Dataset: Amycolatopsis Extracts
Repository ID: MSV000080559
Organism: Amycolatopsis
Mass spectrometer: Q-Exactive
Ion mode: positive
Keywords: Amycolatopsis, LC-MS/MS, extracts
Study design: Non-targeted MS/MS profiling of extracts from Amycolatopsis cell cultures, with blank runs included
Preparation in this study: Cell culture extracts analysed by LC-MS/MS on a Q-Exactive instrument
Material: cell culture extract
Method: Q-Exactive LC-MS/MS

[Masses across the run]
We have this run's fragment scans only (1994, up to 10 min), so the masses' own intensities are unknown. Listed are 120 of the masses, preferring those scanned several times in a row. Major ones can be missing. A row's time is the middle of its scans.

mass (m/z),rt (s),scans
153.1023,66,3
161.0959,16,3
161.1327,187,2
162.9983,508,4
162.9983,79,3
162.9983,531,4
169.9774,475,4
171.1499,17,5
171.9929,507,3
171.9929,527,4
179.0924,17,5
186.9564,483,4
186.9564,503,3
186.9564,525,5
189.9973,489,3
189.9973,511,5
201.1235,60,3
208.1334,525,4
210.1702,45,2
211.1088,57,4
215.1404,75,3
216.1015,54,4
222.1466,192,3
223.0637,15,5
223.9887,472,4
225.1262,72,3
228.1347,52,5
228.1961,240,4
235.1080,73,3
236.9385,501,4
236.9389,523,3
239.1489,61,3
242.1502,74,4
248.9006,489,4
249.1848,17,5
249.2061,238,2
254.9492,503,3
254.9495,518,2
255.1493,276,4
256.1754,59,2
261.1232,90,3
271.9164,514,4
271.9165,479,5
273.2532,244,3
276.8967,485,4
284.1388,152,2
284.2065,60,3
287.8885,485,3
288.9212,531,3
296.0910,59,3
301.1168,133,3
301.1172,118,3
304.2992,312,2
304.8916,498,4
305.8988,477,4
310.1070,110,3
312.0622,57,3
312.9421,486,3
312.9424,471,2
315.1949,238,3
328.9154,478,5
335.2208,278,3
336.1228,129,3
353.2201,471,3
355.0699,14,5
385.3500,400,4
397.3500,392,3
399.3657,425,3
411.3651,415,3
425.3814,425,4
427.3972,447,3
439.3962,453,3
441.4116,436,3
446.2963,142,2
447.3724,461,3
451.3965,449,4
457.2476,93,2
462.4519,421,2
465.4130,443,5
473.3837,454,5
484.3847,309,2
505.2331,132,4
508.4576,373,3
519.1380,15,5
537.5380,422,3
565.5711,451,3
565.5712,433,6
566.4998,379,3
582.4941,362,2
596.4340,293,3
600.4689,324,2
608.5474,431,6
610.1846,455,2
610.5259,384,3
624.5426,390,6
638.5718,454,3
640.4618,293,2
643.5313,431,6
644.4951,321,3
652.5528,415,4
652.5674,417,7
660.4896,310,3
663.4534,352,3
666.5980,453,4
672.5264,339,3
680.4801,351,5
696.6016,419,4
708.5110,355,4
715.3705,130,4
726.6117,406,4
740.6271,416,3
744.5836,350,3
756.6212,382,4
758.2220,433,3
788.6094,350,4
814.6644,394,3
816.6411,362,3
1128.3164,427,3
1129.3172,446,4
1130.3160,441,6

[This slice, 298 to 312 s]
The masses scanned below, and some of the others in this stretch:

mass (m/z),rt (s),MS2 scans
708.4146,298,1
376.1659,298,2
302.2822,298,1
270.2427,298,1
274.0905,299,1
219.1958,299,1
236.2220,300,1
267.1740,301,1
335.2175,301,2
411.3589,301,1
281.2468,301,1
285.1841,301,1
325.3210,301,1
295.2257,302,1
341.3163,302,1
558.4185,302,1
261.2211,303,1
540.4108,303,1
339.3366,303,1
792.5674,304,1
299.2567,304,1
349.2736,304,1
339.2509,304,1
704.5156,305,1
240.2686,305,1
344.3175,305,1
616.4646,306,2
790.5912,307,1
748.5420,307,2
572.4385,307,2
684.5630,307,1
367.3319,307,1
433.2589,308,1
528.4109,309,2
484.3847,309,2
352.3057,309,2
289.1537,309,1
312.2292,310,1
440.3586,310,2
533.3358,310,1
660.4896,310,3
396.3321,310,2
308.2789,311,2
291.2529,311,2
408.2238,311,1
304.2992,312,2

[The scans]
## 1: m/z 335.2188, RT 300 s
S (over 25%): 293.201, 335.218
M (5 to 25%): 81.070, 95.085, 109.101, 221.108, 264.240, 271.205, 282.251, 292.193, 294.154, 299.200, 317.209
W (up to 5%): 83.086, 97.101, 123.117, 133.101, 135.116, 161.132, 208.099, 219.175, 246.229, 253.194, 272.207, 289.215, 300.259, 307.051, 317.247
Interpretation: Ion formula probably C18H32NaO4+. This scan alone may not settle the call.

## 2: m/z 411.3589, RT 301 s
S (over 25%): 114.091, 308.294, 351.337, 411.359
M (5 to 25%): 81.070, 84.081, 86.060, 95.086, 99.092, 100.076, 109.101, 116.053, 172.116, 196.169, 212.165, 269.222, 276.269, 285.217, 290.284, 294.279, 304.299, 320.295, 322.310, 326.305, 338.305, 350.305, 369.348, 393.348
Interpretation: Ion C24H47N2O3+, likely [M+H]+ of C24H46N2O3; structure open.
Annotated peaks:
  81.070 C6H9+
  84.081 C5H10N+
  86.060 C4H8NO+
  95.086 C7H11+
  99.092 C5H11N2+
  100.076 C5H10NO+
  109.101 C8H13+
  114.091 C6H12NO+
  196.169 C12H22NO+
  212.165 C12H22NO2+
  269.222 C15H29N2O2+
  276.269 C19H34N+
  285.217 C15H29N2O3+
  290.284 C20H36N+
  294.279 C19H36NO+
  304.299 C21H38N+
  308.294 C20H38NO+
  320.295 C21H38NO+ loss of C3H9NO2
  322.310 C21H40NO+ loss of C3H7NO2
  326.305 C20H40NO2+ loss of C4H7NO
  338.305 C21H40NO2+ loss of C3H7NO
  350.305 C22H40NO2+ loss of C2H7NO
  351.337 C22H43N2O+ loss of C2H4O2
  369.348 C22H45N2O2+ loss of C2H2O
  393.348 C24H45N2O2+ loss of H2O
  411.359 C24H47N2O3+ (precursor)

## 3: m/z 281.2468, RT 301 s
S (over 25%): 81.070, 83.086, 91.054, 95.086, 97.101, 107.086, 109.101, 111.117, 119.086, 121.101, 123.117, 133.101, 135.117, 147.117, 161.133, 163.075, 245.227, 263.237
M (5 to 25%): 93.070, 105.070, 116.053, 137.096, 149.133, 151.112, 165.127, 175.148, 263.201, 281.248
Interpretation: Composition C18H33O2+; not identified further. Class: Fatty Acyls.
Annotated peaks:
  81.070 C6H9+
  83.086 C6H11+
  91.054 C7H7+
  93.070 C7H9+
  95.086 C7H11+
  97.101 C7H13+
  105.070 C8H9+
  107.086 C8H11+
  109.101 C8H13+
  111.117 C8H15+
  119.086 C9H11+
  121.101 C9H13+
  123.117 C9H15+
  133.101 C10H13+
  135.117 C10H15+
  137.096 C9H13O+
  147.117 C11H15+
  149.133 C11H17+
  151.112 C10H15O+
  165.127 C11H17O+
  245.227 C18H29+ loss of 2 H2O
  263.237 C18H31O+ loss of H2O
  281.248 C18H33O2+ (precursor)

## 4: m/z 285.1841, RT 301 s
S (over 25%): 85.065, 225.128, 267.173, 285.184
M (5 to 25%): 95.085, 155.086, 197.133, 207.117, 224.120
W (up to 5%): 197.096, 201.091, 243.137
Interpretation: Composition C19H25O2+; not identified further.
Annotated peaks:
  85.065 C5H9O+
  95.085 C7H11+
  155.086 C12H11+
  197.096 C14H13O+ loss of C5H12O
  197.133 C15H17+ loss of C4H8O2
  201.091 C13H13O2+ loss of C6H12
  207.117 C16H15+
  225.128 C16H17O+ loss of C3H8O
  243.137 C16H19O2+ loss of C3H6
  267.173 C19H23O+ loss of H2O
  285.184 C19H25O2+ (precursor)

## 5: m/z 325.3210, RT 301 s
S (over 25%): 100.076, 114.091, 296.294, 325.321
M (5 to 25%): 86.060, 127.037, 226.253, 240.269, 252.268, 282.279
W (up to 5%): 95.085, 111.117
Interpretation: Composition C20H41N2O+; not identified further.
Annotated peaks:
  86.060 C4H8NO+
  95.085 C7H11+
  100.076 C5H10NO+
  111.117 C8H15+
  114.091 C6H12NO+
  226.253 C15H32N+ loss of C5H9NO
  240.269 C16H34N+ loss of C4H7NO
  252.268 C17H34N+ loss of C3H7NO
  282.279 C18H36NO+ loss of C2H5N
  296.294 C19H38NO+ loss of CH3N
  325.321 C20H41N2O+ (precursor)

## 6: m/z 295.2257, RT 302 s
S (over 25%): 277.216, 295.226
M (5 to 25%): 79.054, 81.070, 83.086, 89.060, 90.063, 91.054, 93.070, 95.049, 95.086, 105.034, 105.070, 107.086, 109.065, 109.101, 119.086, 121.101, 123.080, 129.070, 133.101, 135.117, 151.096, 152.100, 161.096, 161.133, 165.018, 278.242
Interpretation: Ion C18H31O3+, likely [M+H]+ of C18H30O3; structure open.
Annotated peaks:
  79.054 C6H7+
  81.070 C6H9+
  83.086 C6H11+
  91.054 C7H7+
  93.070 C7H9+
  95.049 C6H7O+
  95.086 C7H11+
  105.034 C7H5O+
  105.070 C8H9+
  107.086 C8H11+
  109.065 C7H9O+
  109.101 C8H13+
  119.086 C9H11+
  121.101 C9H13+
  123.080 C8H11O+
  129.070 C10H9+
  133.101 C10H13+
  135.117 C10H15+
  161.096 C11H13O+
  161.133 C12H17+
  277.216 C18H29O2+ loss of H2O
  295.226 C18H31O3+ (precursor)

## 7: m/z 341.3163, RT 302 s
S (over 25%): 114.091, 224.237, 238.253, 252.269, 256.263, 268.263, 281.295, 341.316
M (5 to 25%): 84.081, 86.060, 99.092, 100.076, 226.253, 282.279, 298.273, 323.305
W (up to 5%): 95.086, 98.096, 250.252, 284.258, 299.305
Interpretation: Ion C20H41N2O2+, likely [M+H]+ of C20H40N2O2; structure open.
Annotated peaks:
  84.081 C5H10N+
  86.060 C4H8NO+
  95.086 C7H11+
  98.096 C6H12N+
  99.092 C5H11N2+
  100.076 C5H10NO+
  114.091 C6H12NO+
  224.237 C15H30N+
  226.253 C15H32N+
  238.253 C16H32N+
  250.252 C17H32N+ loss of C3H9NO2
  252.269 C17H34N+ loss of C3H7NO2
  256.263 C16H34NO+ loss of C4H7NO
  268.263 C17H34NO+ loss of C3H7NO
  281.295 C18H37N2+ loss of C2H4O2
  282.279 C18H36NO+ loss of C2H5NO
  284.258 C17H34NO2+ loss of C3H7N
  298.273 C18H36NO2+ loss of C2H5N
  299.305 C18H39N2O+ loss of C2H2O
  323.305 C20H39N2O+ loss of H2O
  341.316 C20H41N2O2+ (precursor)

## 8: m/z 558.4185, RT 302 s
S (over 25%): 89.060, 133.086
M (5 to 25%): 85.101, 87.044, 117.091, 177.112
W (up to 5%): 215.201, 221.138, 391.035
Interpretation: Tentatively CCCCCCCCCOCCOCCOCCOCCOCCOCCOCCOCCOCCO (C27H56O10, [M+NH4]+). Class: Organooxygen compounds.
Structure candidates for C27H56O10 [M+NH4]+, most likely first:
  CCCCCCCCCOCCOCCOCCOCCOCCOCCOCCOCCOCCO: 69%
  something else: 31%
Annotated peaks:
  85.101 C6H13+
  87.044 C4H7O2+
  89.060 C4H9O2+
  117.091 C6H13O2+
  133.086 C6H13O3+
  177.112 C8H17O4+
  215.201 C13H27O2+
  221.138 C10H21O5+

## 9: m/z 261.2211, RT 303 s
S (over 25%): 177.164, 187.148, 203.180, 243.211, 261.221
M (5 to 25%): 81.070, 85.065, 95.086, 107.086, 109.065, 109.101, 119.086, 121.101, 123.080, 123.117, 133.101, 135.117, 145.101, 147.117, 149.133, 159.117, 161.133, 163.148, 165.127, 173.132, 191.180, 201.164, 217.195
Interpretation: Composition C18H29O+; not identified further.
Annotated peaks:
  81.070 C6H9+
  85.065 C5H9O+
  95.086 C7H11+
  107.086 C8H11+
  109.065 C7H9O+
  109.101 C8H13+
  119.086 C9H11+
  121.101 C9H13+
  123.080 C8H11O+
  123.117 C9H15+
  133.101 C10H13+
  135.117 C10H15+
  145.101 C11H13+
  147.117 C11H15+
  149.133 C11H17+
  159.117 C12H15+
  161.133 C12H17+
  163.148 C12H19+ loss of C6H10O
  165.127 C11H17O+ loss of C7H12
  173.132 C13H17+ loss of C5H12O
  177.164 C13H21+ loss of C5H8O
  187.148 C14H19+ loss of C4H10O
  191.180 C14H23+ loss of C4H6O
  201.164 C15H21+ loss of C3H8O
  203.180 C15H23+ loss of C3H6O
  217.195 C16H25+ loss of C2H4O
  243.211 C18H27+ loss of H2O
  261.221 C18H29O+ (precursor)

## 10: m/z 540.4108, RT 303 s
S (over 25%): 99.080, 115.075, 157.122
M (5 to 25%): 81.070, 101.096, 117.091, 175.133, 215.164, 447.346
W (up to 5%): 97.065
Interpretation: Ion C27H58NO9+, likely [M+NH4]+ of C27H54O9; structure open. Class: Organooxygen compounds.
Structure candidates for C27H54O9 [M+NH4]+, most likely first:
  C=CCOCC(C)OCC(C)OCC(C)OCC(C)OCC(C)OCC(C)OCC(C)OCC(C)O (in silico): 20%
  something else: 80%
Annotated peaks:
  81.070 C6H9+
  97.065 C6H9O+
  99.080 C6H11O+
  101.096 C6H13O+
  115.075 C6H11O2+
  117.091 C6H13O2+
  157.122 C9H17O2+
  175.133 C9H19O3+
  215.164 C12H23O3+

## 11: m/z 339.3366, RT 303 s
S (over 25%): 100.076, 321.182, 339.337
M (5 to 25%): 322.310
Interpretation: Ion C21H43N2O+, likely [M+H]+ of C21H42N2O; structure open.
Annotated peaks:
  100.076 C5H10NO+
  322.310 C21H40NO+ loss of NH3
  339.337 C21H43N2O+ (precursor)

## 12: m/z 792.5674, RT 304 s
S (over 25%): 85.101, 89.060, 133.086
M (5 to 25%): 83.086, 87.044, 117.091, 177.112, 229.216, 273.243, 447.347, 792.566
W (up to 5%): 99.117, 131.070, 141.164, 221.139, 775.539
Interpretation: [M+NH4]+ of C38H78O15; a weak lead is CCCCCCCCCCOCCOCCOCCOCCOCCOCCOCCOCCOCCOCCOCCOCCOCCOCCO or something close to it. Class: Organooxygen compounds.
Annotated peaks:
  83.086 C6H11+
  85.101 C6H13+
  87.044 C4H7O2+
  89.060 C4H9O2+
  99.117 C7H15+
  117.091 C6H13O2+
  131.070 C6H11O3+
  133.086 C6H13O3+
  141.164 C10H21+
  177.112 C8H17O4+
  221.139 C10H21O5+
  229.216 C14H29O2+
  273.243 C16H33O3+
  775.539 C38H79O15+ loss of NH3
  792.566 C38H82NO15+ (precursor)

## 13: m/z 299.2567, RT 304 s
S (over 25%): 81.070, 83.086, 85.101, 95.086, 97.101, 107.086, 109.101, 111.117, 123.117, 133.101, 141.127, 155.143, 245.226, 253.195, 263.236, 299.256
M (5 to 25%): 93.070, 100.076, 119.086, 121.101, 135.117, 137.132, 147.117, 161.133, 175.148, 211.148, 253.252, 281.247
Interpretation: Ion C18H35O3+, likely [M+H]+ of C18H34O3; structure open.
Structure candidates for C18H34O3 [M+H]+, most likely first:
  FA 18:1+1O, CCCCCCCCC1OC1CCCCCCCC(=O)O: 31%
  10-Oxooctadecanoic acid, CCCCCCCCC(=O)CCCCCCCCC(=O)O: 5%
  12-Oxooctadecanoic acid, CCCCCCC(=O)CCCCCCCCCCC(=O)O: 4%
  something else: 60%
Annotated peaks:
  81.070 C6H9+
  83.086 C6H11+
  85.101 C6H13+
  93.070 C7H9+
  95.086 C7H11+
  97.101 C7H13+
  107.086 C8H11+
  109.101 C8H13+
  111.117 C8H15+
  119.086 C9H11+
  121.101 C9H13+
  123.117 C9H15+
  133.101 C10H13+
  135.117 C10H15+
  137.132 C10H17+
  141.127 C9H17O+
  147.117 C11H15+
  155.143 C10H19O+
  161.133 C12H17+
  245.226 C18H29+ loss of 3 H2O
  253.252 C17H33O+ loss of CH2O2
  263.236 C18H31O+ loss of 2 H2O
  281.247 C18H33O2+ loss of H2O
  299.256 C18H35O3+ (precursor)

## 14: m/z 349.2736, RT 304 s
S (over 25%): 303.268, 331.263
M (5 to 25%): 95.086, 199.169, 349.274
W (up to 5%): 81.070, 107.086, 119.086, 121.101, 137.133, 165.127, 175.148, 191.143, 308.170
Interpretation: Composition C22H37O3+; not identified further.
Structure candidates for C22H36O3 [M+H]+, most likely first:
  CC=Cc1oc(CCCCCCCCCCCCC(=O)O)c(C)c1C (in silico): 6%
  CCCC=Cc1oc(CCCCCCCCCCC(=O)O)c(C)c1C: 6%
  something else: 88%
Annotated peaks:
  81.070 C6H9+
  95.086 C7H11+
  107.086 C8H11+
  119.086 C9H11+
  121.101 C9H13+
  137.133 C10H17+
  165.127 C11H17O+
  175.148 C13H19+
  191.143 C13H19O+
  199.169 C12H23O2+
  303.268 C21H35O+ loss of CH2O2
  331.263 C22H35O2+ loss of H2O
  349.274 C22H37O3+ (precursor)

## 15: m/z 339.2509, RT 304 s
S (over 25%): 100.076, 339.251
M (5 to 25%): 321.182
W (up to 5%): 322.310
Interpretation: No confident formula. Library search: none.

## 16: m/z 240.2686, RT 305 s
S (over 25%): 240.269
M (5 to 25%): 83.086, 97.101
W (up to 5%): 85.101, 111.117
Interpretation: Composition C16H34N+; not identified further.
Annotated peaks:
  83.086 C6H11+
  85.101 C6H13+
  97.101 C7H13+
  111.117 C8H15+
  240.269 C16H34N+ (precursor)

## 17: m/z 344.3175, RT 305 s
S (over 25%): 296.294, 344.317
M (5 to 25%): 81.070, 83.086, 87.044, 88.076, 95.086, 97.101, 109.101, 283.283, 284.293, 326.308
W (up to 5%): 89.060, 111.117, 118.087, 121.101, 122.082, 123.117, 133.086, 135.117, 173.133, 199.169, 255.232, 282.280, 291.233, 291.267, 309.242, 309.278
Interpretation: Composition C20H42NO3+; not identified further. This scan alone may not settle the call.
Annotated peaks:
  81.070 C6H9+
  83.086 C6H11+
  87.044 C4H7O2+
  95.086 C7H11+
  97.101 C7H13+
  109.101 C8H13+
  111.117 C8H15+
  121.101 C9H13+
  123.117 C9H15+
  135.117 C10H15+
  173.133 C13H17+
  199.169 C12H23O2+
  255.232 C16H31O2+ loss of C4H11NO
  282.280 C18H36NO+ loss of C2H6O2
  284.293 C18H38NO+ loss of C2H4O2
  291.267 C20H35O+ loss of 2 H2O + NH3
  296.294 C19H38NO+ loss of CH4O2
  309.278 C20H37O2+ loss of H2O + NH3
  344.317 C20H42NO3+ (precursor)

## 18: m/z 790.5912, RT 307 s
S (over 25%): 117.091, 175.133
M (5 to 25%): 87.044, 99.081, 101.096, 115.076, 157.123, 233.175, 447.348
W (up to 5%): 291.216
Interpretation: [M+NH4]+ of C39H80O14, probably CC(O)COC(C)COC(C)COC(C)COC(C)COC(C)COC(C)COC(C)COC(C)COC(C)COC(C)COC(C)COC(C)CO. Class: Organooxygen compounds.
Structure candidates for C39H80O14 [M+NH4]+, most likely first:
  CC(O)COC(C)COC(C)COC(C)COC(C)COC(C)COC(C)COC(C)COC(C)COC(C)COC(C)COC(C)COC(C)CO: 76%
  something else: 24%
Annotated peaks:
  87.044 C4H7O2+
  99.081 C6H11O+
  101.096 C6H13O+
  115.076 C6H11O2+
  117.091 C6H13O2+
  157.123 C9H17O2+
  175.133 C9H19O3+
  233.175 C12H25O4+
  291.216 C15H31O5+

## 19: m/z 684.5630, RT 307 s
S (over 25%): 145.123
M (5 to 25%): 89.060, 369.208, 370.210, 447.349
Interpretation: Ion formula probably C36H78NO10+.
Annotated peaks:
  145.123 C8H17O2+

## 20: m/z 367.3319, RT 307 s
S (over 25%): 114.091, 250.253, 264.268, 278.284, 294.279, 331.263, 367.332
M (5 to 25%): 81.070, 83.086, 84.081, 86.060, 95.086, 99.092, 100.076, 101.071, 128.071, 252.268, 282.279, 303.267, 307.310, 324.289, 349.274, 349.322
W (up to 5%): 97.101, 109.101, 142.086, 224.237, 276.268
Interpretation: Ion formula probably C22H43N2O2+.
Annotated peaks:
  81.070 C6H9+
  83.086 C6H11+
  84.081 C5H10N+
  86.060 C4H8NO+
  95.086 C7H11+
  97.101 C7H13+
  99.092 C5H11N2+
  100.076 C5H10NO+
  101.071 C4H9N2O+
  109.101 C8H13+
  114.091 C6H12NO+
  128.071 C6H10NO2+
  142.086 C7H12NO2+
  224.237 C15H30N+
  250.253 C17H32N+
  252.268 C17H34N+
  264.268 C18H34N+
  276.268 C19H34N+ loss of C3H9NO2
  278.284 C19H36N+ loss of C3H7NO2
  282.279 C18H36NO+ loss of C4H7NO
  294.279 C19H36NO+ loss of C3H7NO
  303.267 C21H35O+
  307.310 C20H39N2+ loss of C2H4O2
  324.289 C20H38NO2+ loss of C2H5N
  349.322 C22H41N2O+ loss of H2O
  367.332 C22H43N2O2+ (precursor)

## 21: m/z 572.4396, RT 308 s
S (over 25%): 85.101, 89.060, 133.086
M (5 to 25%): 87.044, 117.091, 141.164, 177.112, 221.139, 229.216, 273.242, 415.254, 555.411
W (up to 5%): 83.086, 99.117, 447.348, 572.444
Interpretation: [M+NH4]+ of C28H58O10; a weak lead is CCCCCCCCCCOCCOCCOCCOCCOCCOCCOCCOCCOCCO or something close to it. Class: Organooxygen compounds.
Annotated peaks:
  83.086 C6H11+
  85.101 C6H13+
  87.044 C4H7O2+
  89.060 C4H9O2+
  99.117 C7H15+
  117.091 C6H13O2+
  133.086 C6H13O3+
  141.164 C10H21+
  177.112 C8H17O4+
  221.139 C10H21O5+
  229.216 C14H29O2+
  273.242 C16H33O3+
  415.254 C18H39O10+
  555.411 C28H59O10+ loss of NH3
  572.444 C28H62NO10+ (precursor)

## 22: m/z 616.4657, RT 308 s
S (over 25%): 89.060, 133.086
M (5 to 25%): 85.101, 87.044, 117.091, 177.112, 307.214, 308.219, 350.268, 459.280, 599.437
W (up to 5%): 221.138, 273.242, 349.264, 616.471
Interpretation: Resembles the [M+NH4]+ spectrum of Polidocanol (CCCCCCCCCCCCOCCOCCOCCOCCOCCOCCOCCOCCOCCO, m/z 600.4681); the precursor differs by +O. So [M+NH4]+ of C30H62O11. The scaffold is a hypothesis.
Annotated peaks:
  85.101 C6H13+
  87.044 C4H7O2+
  89.060 C4H9O2+
  117.091 C6H13O2+
  133.086 C6H13O3+
  177.112 C8H17O4+
  221.138 C10H21O5+
  273.242 C16H33O3+
  599.437 C30H63O11+ loss of NH3

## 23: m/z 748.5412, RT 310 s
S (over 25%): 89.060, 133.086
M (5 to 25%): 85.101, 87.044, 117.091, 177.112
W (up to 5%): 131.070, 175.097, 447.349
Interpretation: [M+NH4]+ of C36H74O14; a weak lead is CCCCCCCCCCOCCOCCOCCOCCOCCOCCOCCOCCOCCOCCOCCOCCOCCO or something close to it. Class: Organooxygen compounds.
Annotated peaks:
  85.101 C6H13+
  87.044 C4H7O2+
  89.060 C4H9O2+
  117.091 C6H13O2+
  131.070 C6H11O3+
  133.086 C6H13O3+
  175.097 C8H15O4+
  177.112 C8H17O4+

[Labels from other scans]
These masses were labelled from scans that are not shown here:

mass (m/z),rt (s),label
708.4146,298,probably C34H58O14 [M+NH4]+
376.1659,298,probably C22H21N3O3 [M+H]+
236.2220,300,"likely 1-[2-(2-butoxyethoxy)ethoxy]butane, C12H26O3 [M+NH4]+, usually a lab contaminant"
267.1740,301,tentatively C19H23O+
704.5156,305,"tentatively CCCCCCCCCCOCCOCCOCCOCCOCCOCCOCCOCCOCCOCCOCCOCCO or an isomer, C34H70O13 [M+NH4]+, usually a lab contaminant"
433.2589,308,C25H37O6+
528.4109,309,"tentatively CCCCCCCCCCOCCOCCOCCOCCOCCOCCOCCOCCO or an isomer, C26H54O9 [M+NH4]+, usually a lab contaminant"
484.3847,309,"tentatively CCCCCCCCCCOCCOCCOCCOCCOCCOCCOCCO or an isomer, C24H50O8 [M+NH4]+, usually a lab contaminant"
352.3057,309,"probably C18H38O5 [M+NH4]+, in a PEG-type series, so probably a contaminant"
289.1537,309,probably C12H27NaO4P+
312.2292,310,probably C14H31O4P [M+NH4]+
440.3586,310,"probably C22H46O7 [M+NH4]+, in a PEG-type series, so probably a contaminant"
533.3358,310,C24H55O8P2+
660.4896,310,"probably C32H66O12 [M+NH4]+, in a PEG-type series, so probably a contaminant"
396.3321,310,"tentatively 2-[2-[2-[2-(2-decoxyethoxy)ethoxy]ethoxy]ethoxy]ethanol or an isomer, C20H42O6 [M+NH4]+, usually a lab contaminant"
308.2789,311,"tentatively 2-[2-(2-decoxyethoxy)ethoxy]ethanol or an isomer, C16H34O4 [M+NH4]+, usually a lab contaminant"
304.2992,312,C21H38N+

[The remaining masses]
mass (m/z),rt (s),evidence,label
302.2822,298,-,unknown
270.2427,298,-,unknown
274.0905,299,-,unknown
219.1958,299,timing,"probably [M+H]+ of the molecule that gives 236.2220 (likely 1-[2-(2-butoxyethoxy)ethoxy]butane), usually a lab contaminant"
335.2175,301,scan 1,tentatively C18H32NaO4+
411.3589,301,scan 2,probably C24H46N2O3 [M+H]+
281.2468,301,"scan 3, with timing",probably [M+H-H2O]+ of the molecule that gives 299.2567 (C18H34O3)
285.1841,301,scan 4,C19H25O2+
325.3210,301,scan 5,C20H41N2O+
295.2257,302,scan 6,probably C18H30O3 [M+H]+
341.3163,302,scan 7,probably C20H40N2O2 [M+H]+
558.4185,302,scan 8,"tentatively CCCCCCCCCOCCOCCOCCOCCOCCOCCOCCOCCOCCO, C27H56O10 [M+NH4]+, usually a lab contaminant"
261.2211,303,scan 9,C18H29O+
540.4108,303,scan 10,probably C27H54O9 [M+NH4]+
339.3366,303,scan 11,probably C21H42N2O [M+H]+
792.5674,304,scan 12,"tentatively CCCCCCCCCCOCCOCCOCCOCCOCCOCCOCCOCCOCCOCCOCCOCCOCCOCCO or an isomer, C38H78O15 [M+NH4]+, usually a lab contaminant"
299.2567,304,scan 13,probably C18H34O3 [M+H]+
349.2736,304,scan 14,C22H37O3+
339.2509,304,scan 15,unknown
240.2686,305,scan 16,C16H34N+
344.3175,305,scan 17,probably C20H42NO3+
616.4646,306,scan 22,"probably C30H62O11 [M+NH4]+, in a PEG-type series, so probably a contaminant"
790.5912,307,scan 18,"likely CC(O)COC(C)COC(C)COC(C)COC(C)COC(C)COC(C)COC(C)COC(C)COC(C)COC(C)COC(C)COC(C)CO, C39H80O14 [M+NH4]+, usually a lab contaminant"
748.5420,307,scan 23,"tentatively CCCCCCCCCCOCCOCCOCCOCCOCCOCCOCCOCCOCCOCCOCCOCCOCCO or an isomer, C36H74O14 [M+NH4]+, usually a lab contaminant"
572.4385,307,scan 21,"tentatively CCCCCCCCCCOCCOCCOCCOCCOCCOCCOCCOCCOCCO or an isomer, C28H58O10 [M+NH4]+, usually a lab contaminant"
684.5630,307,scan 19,tentatively C36H78NO10+
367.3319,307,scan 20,tentatively C22H43N2O2+
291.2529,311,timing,"probably [M+H]+ of the molecule that gives 308.2789 (tentatively 2-[2-(2-decoxyethoxy)ethoxy]ethanol or an isomer), usually a lab contaminant"
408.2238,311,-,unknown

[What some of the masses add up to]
- At 300 s, 2 masses probably come from one molecule, likely 1-[2-(2-butoxyethoxy)ethoxy]butane (C12H26O3), usually a lab contaminant: 236.2220 [M+NH4]+ and 219.1958 [M+H]+.
- At 304 s, 2 masses probably come from one molecule, C18H34O3: 299.2567 [M+H]+ and 281.2468 [M+H-H2O]+.
- At 311 s, 2 masses probably come from one molecule, tentatively 2-[2-(2-decoxyethoxy)ethoxy]ethanol or an isomer (C16H34O4), usually a lab contaminant: 308.2789 [M+NH4]+ and 291.2529 [M+H]+.